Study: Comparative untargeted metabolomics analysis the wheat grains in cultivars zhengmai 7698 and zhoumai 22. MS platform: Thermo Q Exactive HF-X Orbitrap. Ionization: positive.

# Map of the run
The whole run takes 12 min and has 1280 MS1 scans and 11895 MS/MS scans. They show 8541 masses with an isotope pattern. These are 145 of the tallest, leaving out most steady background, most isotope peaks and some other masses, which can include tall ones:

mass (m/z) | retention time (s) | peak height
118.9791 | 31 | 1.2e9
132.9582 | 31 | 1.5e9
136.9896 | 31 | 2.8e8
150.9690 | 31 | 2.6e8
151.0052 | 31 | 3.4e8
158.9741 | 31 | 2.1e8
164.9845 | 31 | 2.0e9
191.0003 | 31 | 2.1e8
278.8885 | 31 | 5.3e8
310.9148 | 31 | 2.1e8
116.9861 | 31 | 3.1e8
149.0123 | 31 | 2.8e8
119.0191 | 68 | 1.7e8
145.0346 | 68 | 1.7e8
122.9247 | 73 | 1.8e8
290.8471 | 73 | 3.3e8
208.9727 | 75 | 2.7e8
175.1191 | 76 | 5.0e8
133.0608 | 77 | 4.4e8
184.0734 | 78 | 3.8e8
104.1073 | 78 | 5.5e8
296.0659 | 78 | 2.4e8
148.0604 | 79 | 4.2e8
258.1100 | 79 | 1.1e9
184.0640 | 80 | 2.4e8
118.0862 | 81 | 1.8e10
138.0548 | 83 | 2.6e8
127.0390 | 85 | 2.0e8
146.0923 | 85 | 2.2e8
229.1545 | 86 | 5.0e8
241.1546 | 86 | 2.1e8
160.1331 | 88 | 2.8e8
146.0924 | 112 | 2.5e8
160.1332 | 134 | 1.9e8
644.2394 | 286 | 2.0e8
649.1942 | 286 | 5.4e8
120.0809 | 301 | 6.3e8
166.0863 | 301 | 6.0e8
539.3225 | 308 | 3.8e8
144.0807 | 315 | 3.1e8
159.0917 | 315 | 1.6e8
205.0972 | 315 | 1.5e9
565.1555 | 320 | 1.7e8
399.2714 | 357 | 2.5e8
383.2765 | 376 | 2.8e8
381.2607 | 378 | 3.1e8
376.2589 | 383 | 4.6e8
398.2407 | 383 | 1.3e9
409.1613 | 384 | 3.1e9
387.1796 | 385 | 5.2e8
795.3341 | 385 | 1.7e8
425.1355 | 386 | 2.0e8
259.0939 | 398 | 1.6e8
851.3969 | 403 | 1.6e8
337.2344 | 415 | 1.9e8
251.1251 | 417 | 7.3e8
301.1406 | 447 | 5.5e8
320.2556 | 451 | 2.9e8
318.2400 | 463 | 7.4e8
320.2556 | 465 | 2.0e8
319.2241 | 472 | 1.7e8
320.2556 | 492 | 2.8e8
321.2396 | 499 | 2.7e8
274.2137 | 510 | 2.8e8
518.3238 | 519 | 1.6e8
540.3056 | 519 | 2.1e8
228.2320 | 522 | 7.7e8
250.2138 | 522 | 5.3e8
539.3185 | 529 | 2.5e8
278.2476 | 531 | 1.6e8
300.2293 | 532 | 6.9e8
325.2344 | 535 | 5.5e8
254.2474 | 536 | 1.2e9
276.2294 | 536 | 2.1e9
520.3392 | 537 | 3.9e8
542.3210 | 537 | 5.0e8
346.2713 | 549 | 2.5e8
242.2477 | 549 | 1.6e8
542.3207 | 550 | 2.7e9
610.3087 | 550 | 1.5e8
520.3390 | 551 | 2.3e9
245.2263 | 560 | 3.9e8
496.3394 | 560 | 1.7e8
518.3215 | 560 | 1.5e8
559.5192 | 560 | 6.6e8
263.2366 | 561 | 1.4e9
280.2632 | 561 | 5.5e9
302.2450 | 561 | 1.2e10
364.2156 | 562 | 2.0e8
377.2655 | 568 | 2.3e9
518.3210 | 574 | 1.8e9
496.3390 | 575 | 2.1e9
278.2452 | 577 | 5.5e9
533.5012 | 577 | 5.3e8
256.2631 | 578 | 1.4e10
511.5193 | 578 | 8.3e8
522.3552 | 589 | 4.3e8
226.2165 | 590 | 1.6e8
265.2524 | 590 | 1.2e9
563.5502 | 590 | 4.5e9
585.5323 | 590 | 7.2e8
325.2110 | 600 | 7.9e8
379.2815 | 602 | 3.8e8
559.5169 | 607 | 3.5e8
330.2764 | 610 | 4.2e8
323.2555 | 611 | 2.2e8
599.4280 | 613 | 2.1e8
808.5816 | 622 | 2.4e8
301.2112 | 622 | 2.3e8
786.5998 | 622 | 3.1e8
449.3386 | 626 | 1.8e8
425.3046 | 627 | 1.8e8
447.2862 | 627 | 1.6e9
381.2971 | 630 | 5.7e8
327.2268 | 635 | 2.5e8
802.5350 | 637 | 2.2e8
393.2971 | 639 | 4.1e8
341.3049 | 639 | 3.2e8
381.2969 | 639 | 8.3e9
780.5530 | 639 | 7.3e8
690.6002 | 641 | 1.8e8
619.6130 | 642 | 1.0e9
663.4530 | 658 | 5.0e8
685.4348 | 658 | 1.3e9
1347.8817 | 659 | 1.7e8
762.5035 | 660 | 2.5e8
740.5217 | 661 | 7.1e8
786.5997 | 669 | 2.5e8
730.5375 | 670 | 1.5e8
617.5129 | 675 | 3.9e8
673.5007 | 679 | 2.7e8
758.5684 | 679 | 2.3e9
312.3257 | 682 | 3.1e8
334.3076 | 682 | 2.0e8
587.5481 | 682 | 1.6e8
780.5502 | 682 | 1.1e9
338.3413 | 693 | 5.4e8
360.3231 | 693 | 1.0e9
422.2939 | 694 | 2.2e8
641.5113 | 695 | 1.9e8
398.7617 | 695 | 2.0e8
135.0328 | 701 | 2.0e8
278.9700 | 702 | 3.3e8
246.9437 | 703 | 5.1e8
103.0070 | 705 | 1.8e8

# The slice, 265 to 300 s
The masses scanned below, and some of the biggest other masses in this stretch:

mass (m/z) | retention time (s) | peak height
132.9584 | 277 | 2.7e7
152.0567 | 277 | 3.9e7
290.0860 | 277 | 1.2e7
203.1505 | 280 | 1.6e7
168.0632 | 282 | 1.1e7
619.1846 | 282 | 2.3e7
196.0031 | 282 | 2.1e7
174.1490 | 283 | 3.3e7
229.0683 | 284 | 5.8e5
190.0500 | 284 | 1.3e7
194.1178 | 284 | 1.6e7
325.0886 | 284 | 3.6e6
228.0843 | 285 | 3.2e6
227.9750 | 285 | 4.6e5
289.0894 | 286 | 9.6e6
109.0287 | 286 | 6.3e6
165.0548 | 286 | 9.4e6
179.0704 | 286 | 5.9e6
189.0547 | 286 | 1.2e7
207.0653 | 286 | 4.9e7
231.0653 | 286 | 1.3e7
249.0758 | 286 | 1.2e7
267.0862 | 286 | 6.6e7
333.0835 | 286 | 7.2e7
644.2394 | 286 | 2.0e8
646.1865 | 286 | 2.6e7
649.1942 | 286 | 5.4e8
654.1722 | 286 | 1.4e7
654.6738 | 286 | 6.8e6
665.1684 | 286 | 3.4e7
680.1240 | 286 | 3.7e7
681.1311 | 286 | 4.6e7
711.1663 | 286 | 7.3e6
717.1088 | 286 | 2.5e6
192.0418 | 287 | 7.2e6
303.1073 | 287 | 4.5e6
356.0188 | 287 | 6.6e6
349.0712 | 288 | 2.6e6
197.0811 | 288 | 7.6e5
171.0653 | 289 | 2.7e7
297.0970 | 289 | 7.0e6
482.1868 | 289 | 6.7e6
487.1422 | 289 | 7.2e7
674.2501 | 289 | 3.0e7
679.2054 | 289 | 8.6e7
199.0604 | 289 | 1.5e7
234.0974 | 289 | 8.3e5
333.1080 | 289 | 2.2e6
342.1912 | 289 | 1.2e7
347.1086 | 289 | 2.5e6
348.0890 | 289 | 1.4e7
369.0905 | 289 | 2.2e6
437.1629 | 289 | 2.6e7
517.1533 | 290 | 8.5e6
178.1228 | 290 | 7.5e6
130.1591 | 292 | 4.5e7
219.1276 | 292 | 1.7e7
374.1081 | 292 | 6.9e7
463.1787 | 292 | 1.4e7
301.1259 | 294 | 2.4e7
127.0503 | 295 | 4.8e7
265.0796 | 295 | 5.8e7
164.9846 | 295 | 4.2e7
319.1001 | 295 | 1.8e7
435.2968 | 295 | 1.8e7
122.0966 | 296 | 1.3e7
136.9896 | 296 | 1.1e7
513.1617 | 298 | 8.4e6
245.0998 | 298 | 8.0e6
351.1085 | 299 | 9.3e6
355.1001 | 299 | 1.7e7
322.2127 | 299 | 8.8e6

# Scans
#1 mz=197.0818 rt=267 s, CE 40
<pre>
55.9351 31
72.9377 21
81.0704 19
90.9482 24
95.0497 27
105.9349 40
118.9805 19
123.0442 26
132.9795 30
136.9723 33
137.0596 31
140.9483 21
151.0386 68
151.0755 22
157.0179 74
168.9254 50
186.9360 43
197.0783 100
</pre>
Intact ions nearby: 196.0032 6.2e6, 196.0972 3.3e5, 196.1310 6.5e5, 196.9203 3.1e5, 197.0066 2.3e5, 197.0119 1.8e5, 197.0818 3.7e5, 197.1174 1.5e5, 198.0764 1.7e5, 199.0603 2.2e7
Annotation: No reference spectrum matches. No formula scored well. By mass alone: 95.0497 C6H7O+, 81.0704 C6H9+. The spectrum may be mixed.

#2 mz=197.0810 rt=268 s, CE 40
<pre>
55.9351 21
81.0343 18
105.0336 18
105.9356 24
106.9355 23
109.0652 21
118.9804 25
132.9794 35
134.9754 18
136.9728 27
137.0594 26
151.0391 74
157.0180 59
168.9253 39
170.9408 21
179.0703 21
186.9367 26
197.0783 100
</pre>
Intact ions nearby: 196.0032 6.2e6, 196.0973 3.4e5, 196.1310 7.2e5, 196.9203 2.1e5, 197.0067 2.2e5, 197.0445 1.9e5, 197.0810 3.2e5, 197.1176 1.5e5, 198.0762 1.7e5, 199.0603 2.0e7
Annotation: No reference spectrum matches. No formula scored well. Precursor loses C2H6O to 151.0391, C2H4O2 to 137.0594. By mass alone: 109.0652 C7H9O+, 81.0343 C5H5O+. The spectrum may be mixed.

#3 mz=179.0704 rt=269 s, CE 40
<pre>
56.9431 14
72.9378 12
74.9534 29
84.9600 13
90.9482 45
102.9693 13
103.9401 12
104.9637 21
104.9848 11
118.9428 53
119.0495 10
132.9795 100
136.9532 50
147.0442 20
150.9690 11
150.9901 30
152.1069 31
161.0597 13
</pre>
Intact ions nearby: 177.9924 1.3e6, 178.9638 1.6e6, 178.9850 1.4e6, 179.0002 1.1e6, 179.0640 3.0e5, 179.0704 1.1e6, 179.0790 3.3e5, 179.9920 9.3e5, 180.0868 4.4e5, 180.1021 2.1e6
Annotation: Tentative composition C10H11O3+. This spectrum alone may not be enough to confirm it. Much of the strong signal is not assigned to this ion. The spectrum may be mixed.

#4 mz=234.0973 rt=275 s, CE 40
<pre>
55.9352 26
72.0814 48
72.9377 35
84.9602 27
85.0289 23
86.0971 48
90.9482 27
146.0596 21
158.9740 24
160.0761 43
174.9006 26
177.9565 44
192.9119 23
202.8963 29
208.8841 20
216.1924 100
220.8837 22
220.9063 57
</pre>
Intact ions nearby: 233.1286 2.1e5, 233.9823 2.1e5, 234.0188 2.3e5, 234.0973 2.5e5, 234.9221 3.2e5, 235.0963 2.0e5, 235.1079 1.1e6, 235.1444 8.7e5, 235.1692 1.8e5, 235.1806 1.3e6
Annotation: Tentative composition C9H16NO6+. This spectrum alone may not be enough to confirm it. Much of the strong signal is not assigned to this ion. The spectrum may be mixed.

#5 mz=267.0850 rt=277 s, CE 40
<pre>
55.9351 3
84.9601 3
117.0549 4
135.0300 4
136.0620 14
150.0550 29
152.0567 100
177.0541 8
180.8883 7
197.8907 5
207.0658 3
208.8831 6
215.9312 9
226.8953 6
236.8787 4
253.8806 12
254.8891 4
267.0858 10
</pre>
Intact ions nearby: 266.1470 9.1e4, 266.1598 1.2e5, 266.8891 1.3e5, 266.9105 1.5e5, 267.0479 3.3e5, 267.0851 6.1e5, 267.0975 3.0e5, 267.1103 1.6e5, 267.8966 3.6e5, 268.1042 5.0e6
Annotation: Composition C13H15O6+; not identified further. This scan alone may not settle the call. Much of the strong signal is not assigned to this ion. The spectrum may be mixed.

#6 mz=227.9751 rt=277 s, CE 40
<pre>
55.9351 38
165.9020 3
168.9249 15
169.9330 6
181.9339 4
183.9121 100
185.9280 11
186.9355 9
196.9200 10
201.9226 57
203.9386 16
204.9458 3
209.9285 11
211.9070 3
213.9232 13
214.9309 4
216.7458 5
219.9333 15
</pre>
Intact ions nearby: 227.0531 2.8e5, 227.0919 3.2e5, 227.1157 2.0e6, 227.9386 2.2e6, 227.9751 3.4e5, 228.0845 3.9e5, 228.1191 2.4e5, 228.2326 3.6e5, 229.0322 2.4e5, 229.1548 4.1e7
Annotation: Reads as inorganic or metal-containing ion. The spectrum may be mixed.

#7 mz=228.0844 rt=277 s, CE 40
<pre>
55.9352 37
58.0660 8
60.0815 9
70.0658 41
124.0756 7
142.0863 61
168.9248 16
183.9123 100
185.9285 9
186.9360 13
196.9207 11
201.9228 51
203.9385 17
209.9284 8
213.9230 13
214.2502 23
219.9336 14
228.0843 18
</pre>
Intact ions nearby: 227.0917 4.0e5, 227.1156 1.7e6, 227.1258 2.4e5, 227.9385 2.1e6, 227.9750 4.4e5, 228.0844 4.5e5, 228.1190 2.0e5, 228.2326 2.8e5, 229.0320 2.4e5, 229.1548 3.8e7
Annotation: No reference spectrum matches. No formula scored well. By mass alone: 70.0658 C4H8N+, 60.0815 C3H10N+, 58.0660 C3H8N+. Commonly read as 70.0658 (proline immonium), though other structures fit. The spectrum may be mixed.

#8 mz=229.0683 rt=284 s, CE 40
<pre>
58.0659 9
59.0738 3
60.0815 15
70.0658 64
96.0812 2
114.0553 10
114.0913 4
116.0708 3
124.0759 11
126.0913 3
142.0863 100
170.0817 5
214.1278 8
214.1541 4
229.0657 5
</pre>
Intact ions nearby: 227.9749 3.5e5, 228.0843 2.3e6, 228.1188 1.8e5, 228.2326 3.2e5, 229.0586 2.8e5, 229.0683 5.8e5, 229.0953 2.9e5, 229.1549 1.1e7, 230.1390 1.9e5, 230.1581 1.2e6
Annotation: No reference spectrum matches. No formula scored well. By mass alone: 124.0759 C7H10NO+, 70.0658 C4H8N+, 58.0659 C3H8N+. Commonly read as 70.0658 (proline immonium), though other structures fit. The spectrum may be mixed.

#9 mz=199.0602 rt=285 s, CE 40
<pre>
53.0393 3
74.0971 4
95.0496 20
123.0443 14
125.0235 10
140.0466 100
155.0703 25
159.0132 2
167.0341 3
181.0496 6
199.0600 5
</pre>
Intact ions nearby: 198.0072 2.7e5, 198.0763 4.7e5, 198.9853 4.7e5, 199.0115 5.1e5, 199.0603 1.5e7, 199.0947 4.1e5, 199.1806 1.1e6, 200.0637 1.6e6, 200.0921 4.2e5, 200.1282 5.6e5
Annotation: Level 2: Syringic acid | C9H10O5 | [M+H]+ | COc1cc(C(=O)O)cc(OC)c1O.
Peak formulas, by exact mass: 95.0496 = C6H7O+; 123.0443 = C7H7O2+; 125.0235 = C6H5O3+; 140.0466 = C7H8O3+•; 155.0703 = C8H11O3+; 167.0341 = C8H7O4+; 181.0496 = C9H9O4+; 199.0600 = precursor

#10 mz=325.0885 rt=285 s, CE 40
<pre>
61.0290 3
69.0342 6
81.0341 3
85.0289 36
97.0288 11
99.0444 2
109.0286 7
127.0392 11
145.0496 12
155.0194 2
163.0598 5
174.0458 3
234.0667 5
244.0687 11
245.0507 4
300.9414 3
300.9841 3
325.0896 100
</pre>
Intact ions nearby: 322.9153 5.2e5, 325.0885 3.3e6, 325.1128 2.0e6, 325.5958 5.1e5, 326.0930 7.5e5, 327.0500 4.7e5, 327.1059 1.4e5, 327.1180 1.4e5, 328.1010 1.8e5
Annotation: Tentative composition C13H18NaO8+. This scan alone may not settle the call.
Peak formulas, by exact mass: 61.0290 = C2H5O2+; 69.0342 = C4H5O+; 81.0341 = C5H5O+; 85.0289 = C4H5O2+; 97.0288 = C5H5O2+; 99.0444 = C5H7O2+; 109.0286 = C6H5O2+; 127.0392 = C6H7O3+; 145.0496 = C6H9O4+; 163.0598 = C6H11O5+; 325.0896 = precursor

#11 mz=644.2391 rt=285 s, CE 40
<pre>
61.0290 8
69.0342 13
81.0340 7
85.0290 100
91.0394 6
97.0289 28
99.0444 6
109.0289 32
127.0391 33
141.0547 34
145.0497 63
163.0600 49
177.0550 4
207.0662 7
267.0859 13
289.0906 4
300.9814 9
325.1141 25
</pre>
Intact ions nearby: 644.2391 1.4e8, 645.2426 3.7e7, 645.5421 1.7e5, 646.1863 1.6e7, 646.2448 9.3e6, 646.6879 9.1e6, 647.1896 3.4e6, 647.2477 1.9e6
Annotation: Composition C25H42NO18+; not identified further.
Peak formulas, by exact mass: 61.0290 = C2H5O2+; 69.0342 = C4H5O+; 81.0340 = C5H5O+; 85.0290 = C4H5O2+; 91.0394 = C3H7O3+; 97.0289 = C5H5O2+; 99.0444 = C5H7O2+; 109.0289 = C6H5O2+; 127.0391 = C6H7O3+; 141.0547 = C7H9O3+; 145.0497 = C6H9O4+; 163.0600 = C6H11O5+; 207.0662 = C11H11O4+; 267.0859 = C13H15O6+; 325.1141 = C12H21O10+

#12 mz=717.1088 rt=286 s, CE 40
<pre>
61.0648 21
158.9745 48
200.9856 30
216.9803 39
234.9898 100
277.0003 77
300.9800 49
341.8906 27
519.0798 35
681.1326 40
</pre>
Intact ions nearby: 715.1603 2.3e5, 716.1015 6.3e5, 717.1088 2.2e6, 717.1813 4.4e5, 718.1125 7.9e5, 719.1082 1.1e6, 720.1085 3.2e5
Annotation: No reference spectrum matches. No formula scored well. Precursor loses HCl to 681.1326. By mass alone: 61.0648 C3H9O+.

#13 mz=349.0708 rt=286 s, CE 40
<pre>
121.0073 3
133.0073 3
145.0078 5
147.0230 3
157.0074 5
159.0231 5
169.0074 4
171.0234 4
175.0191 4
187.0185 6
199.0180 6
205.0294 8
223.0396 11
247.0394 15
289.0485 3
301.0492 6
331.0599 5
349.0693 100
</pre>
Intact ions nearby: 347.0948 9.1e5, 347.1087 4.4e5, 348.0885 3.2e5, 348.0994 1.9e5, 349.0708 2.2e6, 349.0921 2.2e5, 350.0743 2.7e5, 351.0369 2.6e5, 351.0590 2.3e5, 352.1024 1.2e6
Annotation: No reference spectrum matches. No formula scored well. Precursor loses H2O to 331.0599, C6H10O5 to 187.0185, C6H12O6 to 169.0074.

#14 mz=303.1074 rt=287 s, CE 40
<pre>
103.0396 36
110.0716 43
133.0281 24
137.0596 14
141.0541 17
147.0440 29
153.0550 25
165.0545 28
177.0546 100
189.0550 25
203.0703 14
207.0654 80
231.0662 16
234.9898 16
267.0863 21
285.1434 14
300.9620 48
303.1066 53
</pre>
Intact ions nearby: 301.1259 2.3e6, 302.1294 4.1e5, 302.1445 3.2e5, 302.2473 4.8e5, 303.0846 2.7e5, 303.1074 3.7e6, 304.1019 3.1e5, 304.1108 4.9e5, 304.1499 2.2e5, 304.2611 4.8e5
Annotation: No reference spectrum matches. No formula scored well. Precursor loses 2 H2O to 267.0863, C6H10O5 to 141.0541. By mass alone: 153.0550 C8H9O3+, 110.0716 C5H8N3+, 103.0396 C4H7O3+. Commonly read as 110.0716 (histidine immonium), though other structures fit.

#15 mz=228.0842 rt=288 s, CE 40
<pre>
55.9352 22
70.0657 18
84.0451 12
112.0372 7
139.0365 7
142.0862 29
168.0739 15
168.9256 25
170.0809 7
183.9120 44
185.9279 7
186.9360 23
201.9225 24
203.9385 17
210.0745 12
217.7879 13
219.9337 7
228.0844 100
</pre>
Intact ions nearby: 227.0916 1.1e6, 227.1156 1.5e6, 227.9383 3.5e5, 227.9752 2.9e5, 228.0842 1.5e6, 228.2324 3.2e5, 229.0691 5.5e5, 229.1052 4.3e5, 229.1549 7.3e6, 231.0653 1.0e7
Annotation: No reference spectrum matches. No formula scored well. Precursor loses H2O to 210.0745. By mass alone: 84.0451 C4H6NO+, 70.0657 C4H8N+. Commonly read as 84.0451 (glutamate or glutamine fragment), 70.0657 (proline immonium), though other structures fit.

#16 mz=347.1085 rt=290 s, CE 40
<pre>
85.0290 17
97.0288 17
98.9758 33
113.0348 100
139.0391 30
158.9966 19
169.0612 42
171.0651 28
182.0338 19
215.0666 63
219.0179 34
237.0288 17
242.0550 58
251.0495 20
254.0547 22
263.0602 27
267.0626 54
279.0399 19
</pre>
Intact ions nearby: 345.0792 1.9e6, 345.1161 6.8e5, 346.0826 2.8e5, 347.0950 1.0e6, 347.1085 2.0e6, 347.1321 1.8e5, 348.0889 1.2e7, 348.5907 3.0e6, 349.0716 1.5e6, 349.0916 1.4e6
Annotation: Ion C13H19N2O9+, likely [M+H]+ of C13H18N2O9; structure open.
Peak formulas, by exact mass: 85.0290 = C4H5O2+; 97.0288 = C5H5O2+; 113.0348 = C4H5N2O2+; 139.0391 = C7H7O3+; 169.0612 = C7H9N2O3+; 171.0651 = C8H11O4+; 215.0666 = C8H11N2O5+; 242.0550 = C9H10N2O6+•; 254.0547 = C10H10N2O6+•; 267.0626 = C11H11N2O6+

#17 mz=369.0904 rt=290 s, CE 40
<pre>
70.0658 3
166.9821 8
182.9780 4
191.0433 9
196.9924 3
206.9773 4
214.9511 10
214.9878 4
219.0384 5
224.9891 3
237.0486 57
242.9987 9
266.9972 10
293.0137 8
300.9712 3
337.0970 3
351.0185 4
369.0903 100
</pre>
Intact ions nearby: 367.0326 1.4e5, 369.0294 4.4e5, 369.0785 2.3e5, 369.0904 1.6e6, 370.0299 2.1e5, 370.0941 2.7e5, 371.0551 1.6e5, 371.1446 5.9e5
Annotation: Comes out with scan 16, and together they fit one molecule, C13H18N2O9, as [M+H]+ there and [M+Na]+ here. The ion is then C13H18N2NaO9+.
Peak formulas, by exact mass: 70.0658 = C4H8N+; 191.0433 = C7H8N2NaO3+; 206.9773 = C5H3O9+; 219.0384 = C8H8N2NaO4+; 237.0486 = C8H10N2NaO5+; 242.9987 = C6H6NNaO8+•; 369.0903 = precursor

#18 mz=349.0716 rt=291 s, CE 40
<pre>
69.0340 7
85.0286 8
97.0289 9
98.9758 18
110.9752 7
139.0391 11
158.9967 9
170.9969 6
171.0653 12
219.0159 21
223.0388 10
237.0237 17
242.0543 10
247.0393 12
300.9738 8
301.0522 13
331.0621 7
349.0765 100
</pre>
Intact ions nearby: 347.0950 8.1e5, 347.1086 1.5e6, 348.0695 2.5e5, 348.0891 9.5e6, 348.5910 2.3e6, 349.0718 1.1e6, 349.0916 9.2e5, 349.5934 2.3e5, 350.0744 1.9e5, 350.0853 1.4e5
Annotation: Reads as calcium adduct ion (CaC17H18O4Na+). The spectrum may be mixed.

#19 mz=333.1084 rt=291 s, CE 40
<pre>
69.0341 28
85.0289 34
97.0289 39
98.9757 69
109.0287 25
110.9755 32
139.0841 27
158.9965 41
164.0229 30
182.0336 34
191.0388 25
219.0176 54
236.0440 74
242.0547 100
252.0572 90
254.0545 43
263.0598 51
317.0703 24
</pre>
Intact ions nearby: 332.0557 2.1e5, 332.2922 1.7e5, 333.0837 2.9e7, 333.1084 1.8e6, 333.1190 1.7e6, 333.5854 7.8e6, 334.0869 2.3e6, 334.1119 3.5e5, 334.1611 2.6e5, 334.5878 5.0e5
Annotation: Ion C11H22N2NaO6S+, likely [M+Na]+ of C11H22N2O6S; structure open. Another ion of the same compound would help confirm this. The spectrum may be mixed.
Peak formulas, by exact mass: 69.0341 = C4H5O+; 85.0289 = C4H5O2+; 97.0289 = C5H5O2+; 98.9757 = H3O4S+; 109.0287 = C6H5O2+; 110.9755 = CH3O4S+; 139.0841 = C5H12N2NaO+; 158.9965 = C2H7O6S+; 263.0598 = C10H15O6S+

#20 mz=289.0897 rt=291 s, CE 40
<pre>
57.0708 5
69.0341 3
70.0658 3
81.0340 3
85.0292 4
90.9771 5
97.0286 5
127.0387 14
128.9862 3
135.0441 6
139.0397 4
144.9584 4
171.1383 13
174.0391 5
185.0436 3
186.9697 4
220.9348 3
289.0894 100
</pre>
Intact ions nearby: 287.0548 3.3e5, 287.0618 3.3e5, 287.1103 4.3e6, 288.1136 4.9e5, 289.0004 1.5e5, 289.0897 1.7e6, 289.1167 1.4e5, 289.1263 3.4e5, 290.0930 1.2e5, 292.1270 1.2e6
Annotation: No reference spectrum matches. No formula scored well. By mass alone: 139.0397 C7H7O3+, 97.0286 C5H5O2+, 85.0292 C4H5O2+, 81.0340 C5H5O+, 70.0658 C4H8N+, 69.0341 C4H5O+, 57.0708 C4H9+. Commonly read as 70.0658 (proline immonium), though other structures fit.

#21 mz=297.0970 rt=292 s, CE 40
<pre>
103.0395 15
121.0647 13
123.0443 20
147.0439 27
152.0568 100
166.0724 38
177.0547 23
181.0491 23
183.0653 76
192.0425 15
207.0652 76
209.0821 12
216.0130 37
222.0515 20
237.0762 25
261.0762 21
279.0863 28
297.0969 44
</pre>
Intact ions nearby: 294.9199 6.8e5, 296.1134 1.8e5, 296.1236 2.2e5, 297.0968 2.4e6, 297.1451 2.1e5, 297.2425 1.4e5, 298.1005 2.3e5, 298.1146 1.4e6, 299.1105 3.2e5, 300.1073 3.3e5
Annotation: Tentative composition C14H17O7+.
Peak formulas, by exact mass: 103.0395 = C4H7O3+; 121.0647 = C8H9O+; 123.0443 = C7H7O2+; 147.0439 = C9H7O2+; 177.0547 = C10H9O3+; 181.0491 = C9H9O4+; 183.0653 = C9H11O4+; 192.0425 = C10H8O4+•; 207.0652 = C11H11O4+; 209.0821 = C11H13O4+; 237.0762 = C12H13O5+; 261.0762 = C14H13O5+; 279.0863 = C14H15O6+; 297.0969 = precursor

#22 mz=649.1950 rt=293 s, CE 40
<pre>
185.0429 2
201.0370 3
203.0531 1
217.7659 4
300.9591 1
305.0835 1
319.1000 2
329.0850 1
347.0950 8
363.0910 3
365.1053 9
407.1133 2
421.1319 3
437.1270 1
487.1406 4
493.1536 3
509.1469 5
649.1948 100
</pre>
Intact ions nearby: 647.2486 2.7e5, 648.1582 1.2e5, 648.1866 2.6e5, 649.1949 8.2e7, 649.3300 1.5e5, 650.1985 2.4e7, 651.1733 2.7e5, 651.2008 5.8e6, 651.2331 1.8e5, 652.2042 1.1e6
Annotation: Comes out with scan 11, and the two masses fit one molecule, C25H38O18, as [M+NH4]+ there and [M+Na]+ here. [M+Na]+ of C25H38O18; a weak lead is COc1cc(OC2OC(COC3OC(COC4OC(CO)C(O)C(O)C4O)C(O)C(O)C3O)C(O)C(O)C2O)ccc1O or something close to it.
Peak formulas, by exact mass: 185.0429 = C6H10NaO5+; 201.0370 = C6H10NaO6+; 203.0531 = C6H12NaO6+; 319.1000 = C11H20NaO9+; 329.0850 = C12H18NaO9+; 347.0950 = C12H20NaO10+; 363.0910 = C12H20NaO11+; 365.1053 = C12H22NaO11+; 421.1319 = C15H26NaO12+; 437.1270 = C15H26NaO13+; 493.1536 = C18H30NaO14+; 509.1469 = C18H30NaO15+; 649.1948 = precursor

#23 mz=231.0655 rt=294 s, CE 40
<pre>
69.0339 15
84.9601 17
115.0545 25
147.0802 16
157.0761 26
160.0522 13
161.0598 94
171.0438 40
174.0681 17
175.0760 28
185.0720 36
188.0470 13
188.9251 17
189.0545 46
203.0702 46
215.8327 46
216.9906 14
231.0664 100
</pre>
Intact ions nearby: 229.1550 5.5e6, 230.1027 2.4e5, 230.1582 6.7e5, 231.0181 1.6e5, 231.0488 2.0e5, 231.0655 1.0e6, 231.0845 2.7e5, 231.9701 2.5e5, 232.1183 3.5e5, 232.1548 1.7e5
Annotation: Tentative composition C13H11O4+. The spectrum may be mixed.
Peak formulas, by exact mass: 69.0339 = C4H5O+; 115.0545 = C9H7+; 147.0802 = C10H11O+; 160.0522 = C10H8O2+•; 161.0598 = C10H9O2+; 171.0438 = C11H7O2+; 174.0681 = C11H10O2+•; 175.0760 = C11H11O2+; 188.0470 = C11H8O3+•; 189.0545 = C11H9O3+; 203.0702 = C12H11O3+; 231.0664 = precursor

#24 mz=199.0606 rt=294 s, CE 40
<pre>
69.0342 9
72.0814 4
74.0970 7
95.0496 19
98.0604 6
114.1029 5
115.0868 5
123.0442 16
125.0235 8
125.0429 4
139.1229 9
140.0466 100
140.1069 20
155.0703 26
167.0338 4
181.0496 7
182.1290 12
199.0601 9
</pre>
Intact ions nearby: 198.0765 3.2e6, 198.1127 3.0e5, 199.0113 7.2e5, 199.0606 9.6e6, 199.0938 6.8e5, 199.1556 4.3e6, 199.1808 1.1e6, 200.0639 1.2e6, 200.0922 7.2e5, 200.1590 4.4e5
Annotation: [M+H]+ of C9H10O5, probably Syringic acid, COc1cc(C(=O)O)cc(OC)c1O. Class: Benzene and substituted derivatives.
Peak formulas, by exact mass: 69.0342 = C4H5O+; 95.0496 = C6H7O+; 123.0442 = C7H7O2+; 125.0235 = C6H5O3+; 140.0466 = C7H8O3+•; 155.0703 = C8H11O3+; 167.0338 = C8H7O4+; 181.0496 = C9H9O4+; 199.0601 = precursor
Ranked candidates for C9H10O5 [M+H]+: Syringic acid, COc1cc(C(=O)O)cc(OC)c1O: 78%; not listed: 22%

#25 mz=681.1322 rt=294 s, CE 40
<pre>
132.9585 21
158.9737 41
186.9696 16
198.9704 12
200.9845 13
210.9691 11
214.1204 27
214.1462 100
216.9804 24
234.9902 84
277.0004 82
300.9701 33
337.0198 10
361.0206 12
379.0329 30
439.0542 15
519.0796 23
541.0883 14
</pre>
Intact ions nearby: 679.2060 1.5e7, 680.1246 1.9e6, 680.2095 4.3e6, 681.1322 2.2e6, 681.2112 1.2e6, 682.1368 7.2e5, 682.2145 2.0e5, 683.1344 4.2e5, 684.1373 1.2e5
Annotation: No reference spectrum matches. No formula scored well. Precursor loses C6H10O5 to 519.0796.

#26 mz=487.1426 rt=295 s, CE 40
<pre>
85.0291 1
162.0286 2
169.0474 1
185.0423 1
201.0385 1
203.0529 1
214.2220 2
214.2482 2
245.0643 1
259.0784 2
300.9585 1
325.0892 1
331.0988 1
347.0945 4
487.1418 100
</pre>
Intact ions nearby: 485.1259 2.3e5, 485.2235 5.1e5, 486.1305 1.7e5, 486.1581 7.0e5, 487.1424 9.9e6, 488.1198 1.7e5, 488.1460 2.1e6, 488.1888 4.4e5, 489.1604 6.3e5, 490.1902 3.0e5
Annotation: Ion C19H28NaO13+, likely [M+Na]+ of C19H28O13; structure open.
Peak formulas, by exact mass: 85.0291 = C4H5O2+; 162.0286 = C7H7NaO3+•; 169.0474 = C6H10NaO4+; 185.0423 = C6H10NaO5+; 201.0385 = C6H10NaO6+; 203.0529 = C6H12NaO6+; 245.0643 = C8H14NaO7+; 259.0784 = C9H16NaO7+; 325.0892 = C13H18NaO8+; 347.0945 = C12H20NaO10+; 487.1418 = precursor

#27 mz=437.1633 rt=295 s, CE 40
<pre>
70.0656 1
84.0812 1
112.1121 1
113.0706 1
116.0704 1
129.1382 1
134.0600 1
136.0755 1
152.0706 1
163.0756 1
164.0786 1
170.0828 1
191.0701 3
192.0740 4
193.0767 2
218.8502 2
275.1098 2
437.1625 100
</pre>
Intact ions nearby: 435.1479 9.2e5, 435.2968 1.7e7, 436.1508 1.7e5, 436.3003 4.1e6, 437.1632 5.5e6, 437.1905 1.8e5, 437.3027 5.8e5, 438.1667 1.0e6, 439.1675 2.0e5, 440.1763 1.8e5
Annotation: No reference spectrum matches. No formula scored well. Precursor loses C6H10O5 to 275.1098. By mass alone: 129.1382 C7H17N2+, 116.0704 C5H10NO2+, 113.0706 C5H9N2O+, 112.1121 C7H14N+, 84.0812 C5H10N+, 70.0656 C4H8N+.

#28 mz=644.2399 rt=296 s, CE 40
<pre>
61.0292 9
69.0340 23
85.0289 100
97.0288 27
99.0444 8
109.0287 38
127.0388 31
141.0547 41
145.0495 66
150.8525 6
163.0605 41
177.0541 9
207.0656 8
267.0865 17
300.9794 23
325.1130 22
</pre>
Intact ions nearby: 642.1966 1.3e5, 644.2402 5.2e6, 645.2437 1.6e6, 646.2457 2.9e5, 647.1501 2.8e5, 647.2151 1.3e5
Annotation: Comes out with scan 22, and the two masses fit one molecule, C25H38O18, as [M+Na]+ there and [M+NH4]+ here. That would make the ion C25H42NO18+.
Peak formulas, by exact mass: 61.0292 = C2H5O2+; 69.0340 = C4H5O+; 85.0289 = C4H5O2+; 97.0288 = C5H5O2+; 99.0444 = C5H7O2+; 109.0287 = C6H5O2+; 127.0388 = C6H7O3+; 141.0547 = C7H9O3+; 145.0495 = C6H9O4+; 163.0605 = C6H11O5+; 177.0541 = C10H9O3+; 207.0656 = C11H11O4+; 267.0865 = C13H15O6+; 325.1130 = C12H21O10+
Ranked candidates for C25H38O18 [M+NH4]+: COc1cc(O)ccc1OC1OC(COC2OC(COC3OC(CO)C(O)C(O)C3O)C(O)C(O)C2O)C(O)C(O)C1O: 7%; COc1cc(OC2OC(COC3OC(COC4OC(CO)C(O)C(O)C4O)C(O)C(O)C3O)C(O)C(O)C2O)ccc1O: 7%; COc1ccc(OC2OC(COC3OC(COC4OC(CO)C(O)C(O)C4O)C(O)C(O)C3O)C(O)C(O)C2O)cc1O: 6%; not listed: 80%

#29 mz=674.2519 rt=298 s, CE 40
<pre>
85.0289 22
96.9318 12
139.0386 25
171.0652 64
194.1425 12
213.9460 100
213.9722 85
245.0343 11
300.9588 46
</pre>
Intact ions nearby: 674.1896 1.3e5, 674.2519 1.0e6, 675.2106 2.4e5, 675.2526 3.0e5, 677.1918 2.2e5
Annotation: Composition C26H44NO19+; not identified further. This scan alone may not settle the call.

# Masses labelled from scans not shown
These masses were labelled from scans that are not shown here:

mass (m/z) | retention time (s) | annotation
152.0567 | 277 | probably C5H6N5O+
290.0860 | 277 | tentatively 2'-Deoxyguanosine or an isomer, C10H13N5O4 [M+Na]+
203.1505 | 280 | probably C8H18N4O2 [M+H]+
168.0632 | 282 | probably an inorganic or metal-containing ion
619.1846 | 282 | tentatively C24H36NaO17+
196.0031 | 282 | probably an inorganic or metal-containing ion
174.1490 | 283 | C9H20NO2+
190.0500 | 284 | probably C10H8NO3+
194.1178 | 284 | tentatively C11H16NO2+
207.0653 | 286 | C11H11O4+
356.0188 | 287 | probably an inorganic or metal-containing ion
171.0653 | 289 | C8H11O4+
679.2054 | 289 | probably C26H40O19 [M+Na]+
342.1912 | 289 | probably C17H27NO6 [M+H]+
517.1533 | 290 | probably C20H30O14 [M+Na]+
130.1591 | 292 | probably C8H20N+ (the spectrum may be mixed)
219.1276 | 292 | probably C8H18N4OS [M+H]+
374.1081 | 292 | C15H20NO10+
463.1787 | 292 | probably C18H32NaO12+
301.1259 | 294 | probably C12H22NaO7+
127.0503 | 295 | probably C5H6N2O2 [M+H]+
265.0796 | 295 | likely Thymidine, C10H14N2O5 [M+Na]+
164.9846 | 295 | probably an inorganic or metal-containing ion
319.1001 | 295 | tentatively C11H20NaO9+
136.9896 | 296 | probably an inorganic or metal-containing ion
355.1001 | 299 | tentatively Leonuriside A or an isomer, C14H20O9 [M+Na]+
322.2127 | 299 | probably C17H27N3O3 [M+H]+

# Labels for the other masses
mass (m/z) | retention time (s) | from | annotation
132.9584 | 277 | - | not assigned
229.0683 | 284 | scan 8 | not assigned
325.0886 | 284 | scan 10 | tentatively C13H18NaO8+
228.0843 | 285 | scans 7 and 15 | not assigned
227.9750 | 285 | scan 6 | probably an inorganic or metal-containing ion
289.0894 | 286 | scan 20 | not assigned
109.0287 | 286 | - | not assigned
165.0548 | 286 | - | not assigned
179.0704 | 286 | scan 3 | tentatively C10H11O3+ (the spectrum may be mixed)
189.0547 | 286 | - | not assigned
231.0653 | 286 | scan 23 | tentatively C13H11O4+ (the spectrum may be mixed)
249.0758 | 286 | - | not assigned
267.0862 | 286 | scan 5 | probably C13H15O6+ (the spectrum may be mixed)
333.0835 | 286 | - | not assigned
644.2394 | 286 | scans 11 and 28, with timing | probably [M+NH4]+ of the molecule that gives 649.1942 (C25H38O18)
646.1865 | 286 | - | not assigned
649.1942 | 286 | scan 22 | tentatively COc1cc(OC2OC(COC3OC(COC4OC(CO)C(O)C(O)C4O)C(O)C(O)C3O)C(O)C(O)C2O)ccc1O or an isomer, C25H38O18 [M+Na]+
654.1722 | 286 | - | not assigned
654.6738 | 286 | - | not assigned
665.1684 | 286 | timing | probably [M+K]+ of the molecule that gives 649.1942 (C25H38O18)
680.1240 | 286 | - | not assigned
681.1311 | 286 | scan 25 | not assigned
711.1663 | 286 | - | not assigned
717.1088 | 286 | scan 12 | not assigned
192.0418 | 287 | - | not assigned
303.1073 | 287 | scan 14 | not assigned
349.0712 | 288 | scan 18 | probably a calcium adduct ion
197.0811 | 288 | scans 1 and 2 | not assigned
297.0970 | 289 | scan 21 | tentatively C14H17O7+
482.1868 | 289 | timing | probably [M+NH4]+ of the molecule that gives 487.1422 (C19H28O13)
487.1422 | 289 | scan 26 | probably C19H28O13 [M+Na]+
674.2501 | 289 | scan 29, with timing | probably [M+NH4]+ of the molecule that gives 679.2054 (C26H40O19)
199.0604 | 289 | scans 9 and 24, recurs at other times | putatively Syringic acid, C9H10O5 [M+H]+ (perhaps background, or a peak's tail)
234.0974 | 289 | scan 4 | tentatively C9H16NO6+ (the spectrum may be mixed)
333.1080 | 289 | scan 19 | probably C11H22N2O6S [M+Na]+ (the spectrum may be mixed)
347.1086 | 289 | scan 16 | probably C13H18N2O9 [M+H]+
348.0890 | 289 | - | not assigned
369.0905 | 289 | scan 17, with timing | probably [M+Na]+ of the molecule that gives 347.1086 (C13H18N2O9)
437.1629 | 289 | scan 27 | not assigned
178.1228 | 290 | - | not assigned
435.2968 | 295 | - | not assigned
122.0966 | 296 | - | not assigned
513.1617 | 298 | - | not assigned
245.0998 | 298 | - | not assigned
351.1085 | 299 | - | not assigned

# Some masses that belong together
- At 286 s, 3 masses probably come from one molecule, tentatively COc1cc(OC2OC(COC3OC(COC4OC(CO)C(O)C(O)C4O)C(O)C(O)C3O)C(O)C(O)C2O)ccc1O or an isomer (C25H38O18): 649.1942 [M+Na]+, 644.2394 [M+NH4]+ and 665.1684 [M+K]+.
- At 289 s, 2 masses probably come from one molecule, C19H28O13: 487.1422 [M+Na]+ and 482.1868 [M+NH4]+.
- At 289 s, 2 masses probably come from one molecule, C26H40O19: 679.2054 [M+Na]+ and 674.2501 [M+NH4]+.
- At 289 s, 2 masses probably come from one molecule, C13H18N2O9: 347.1086 [M+H]+ and 369.0905 [M+Na]+.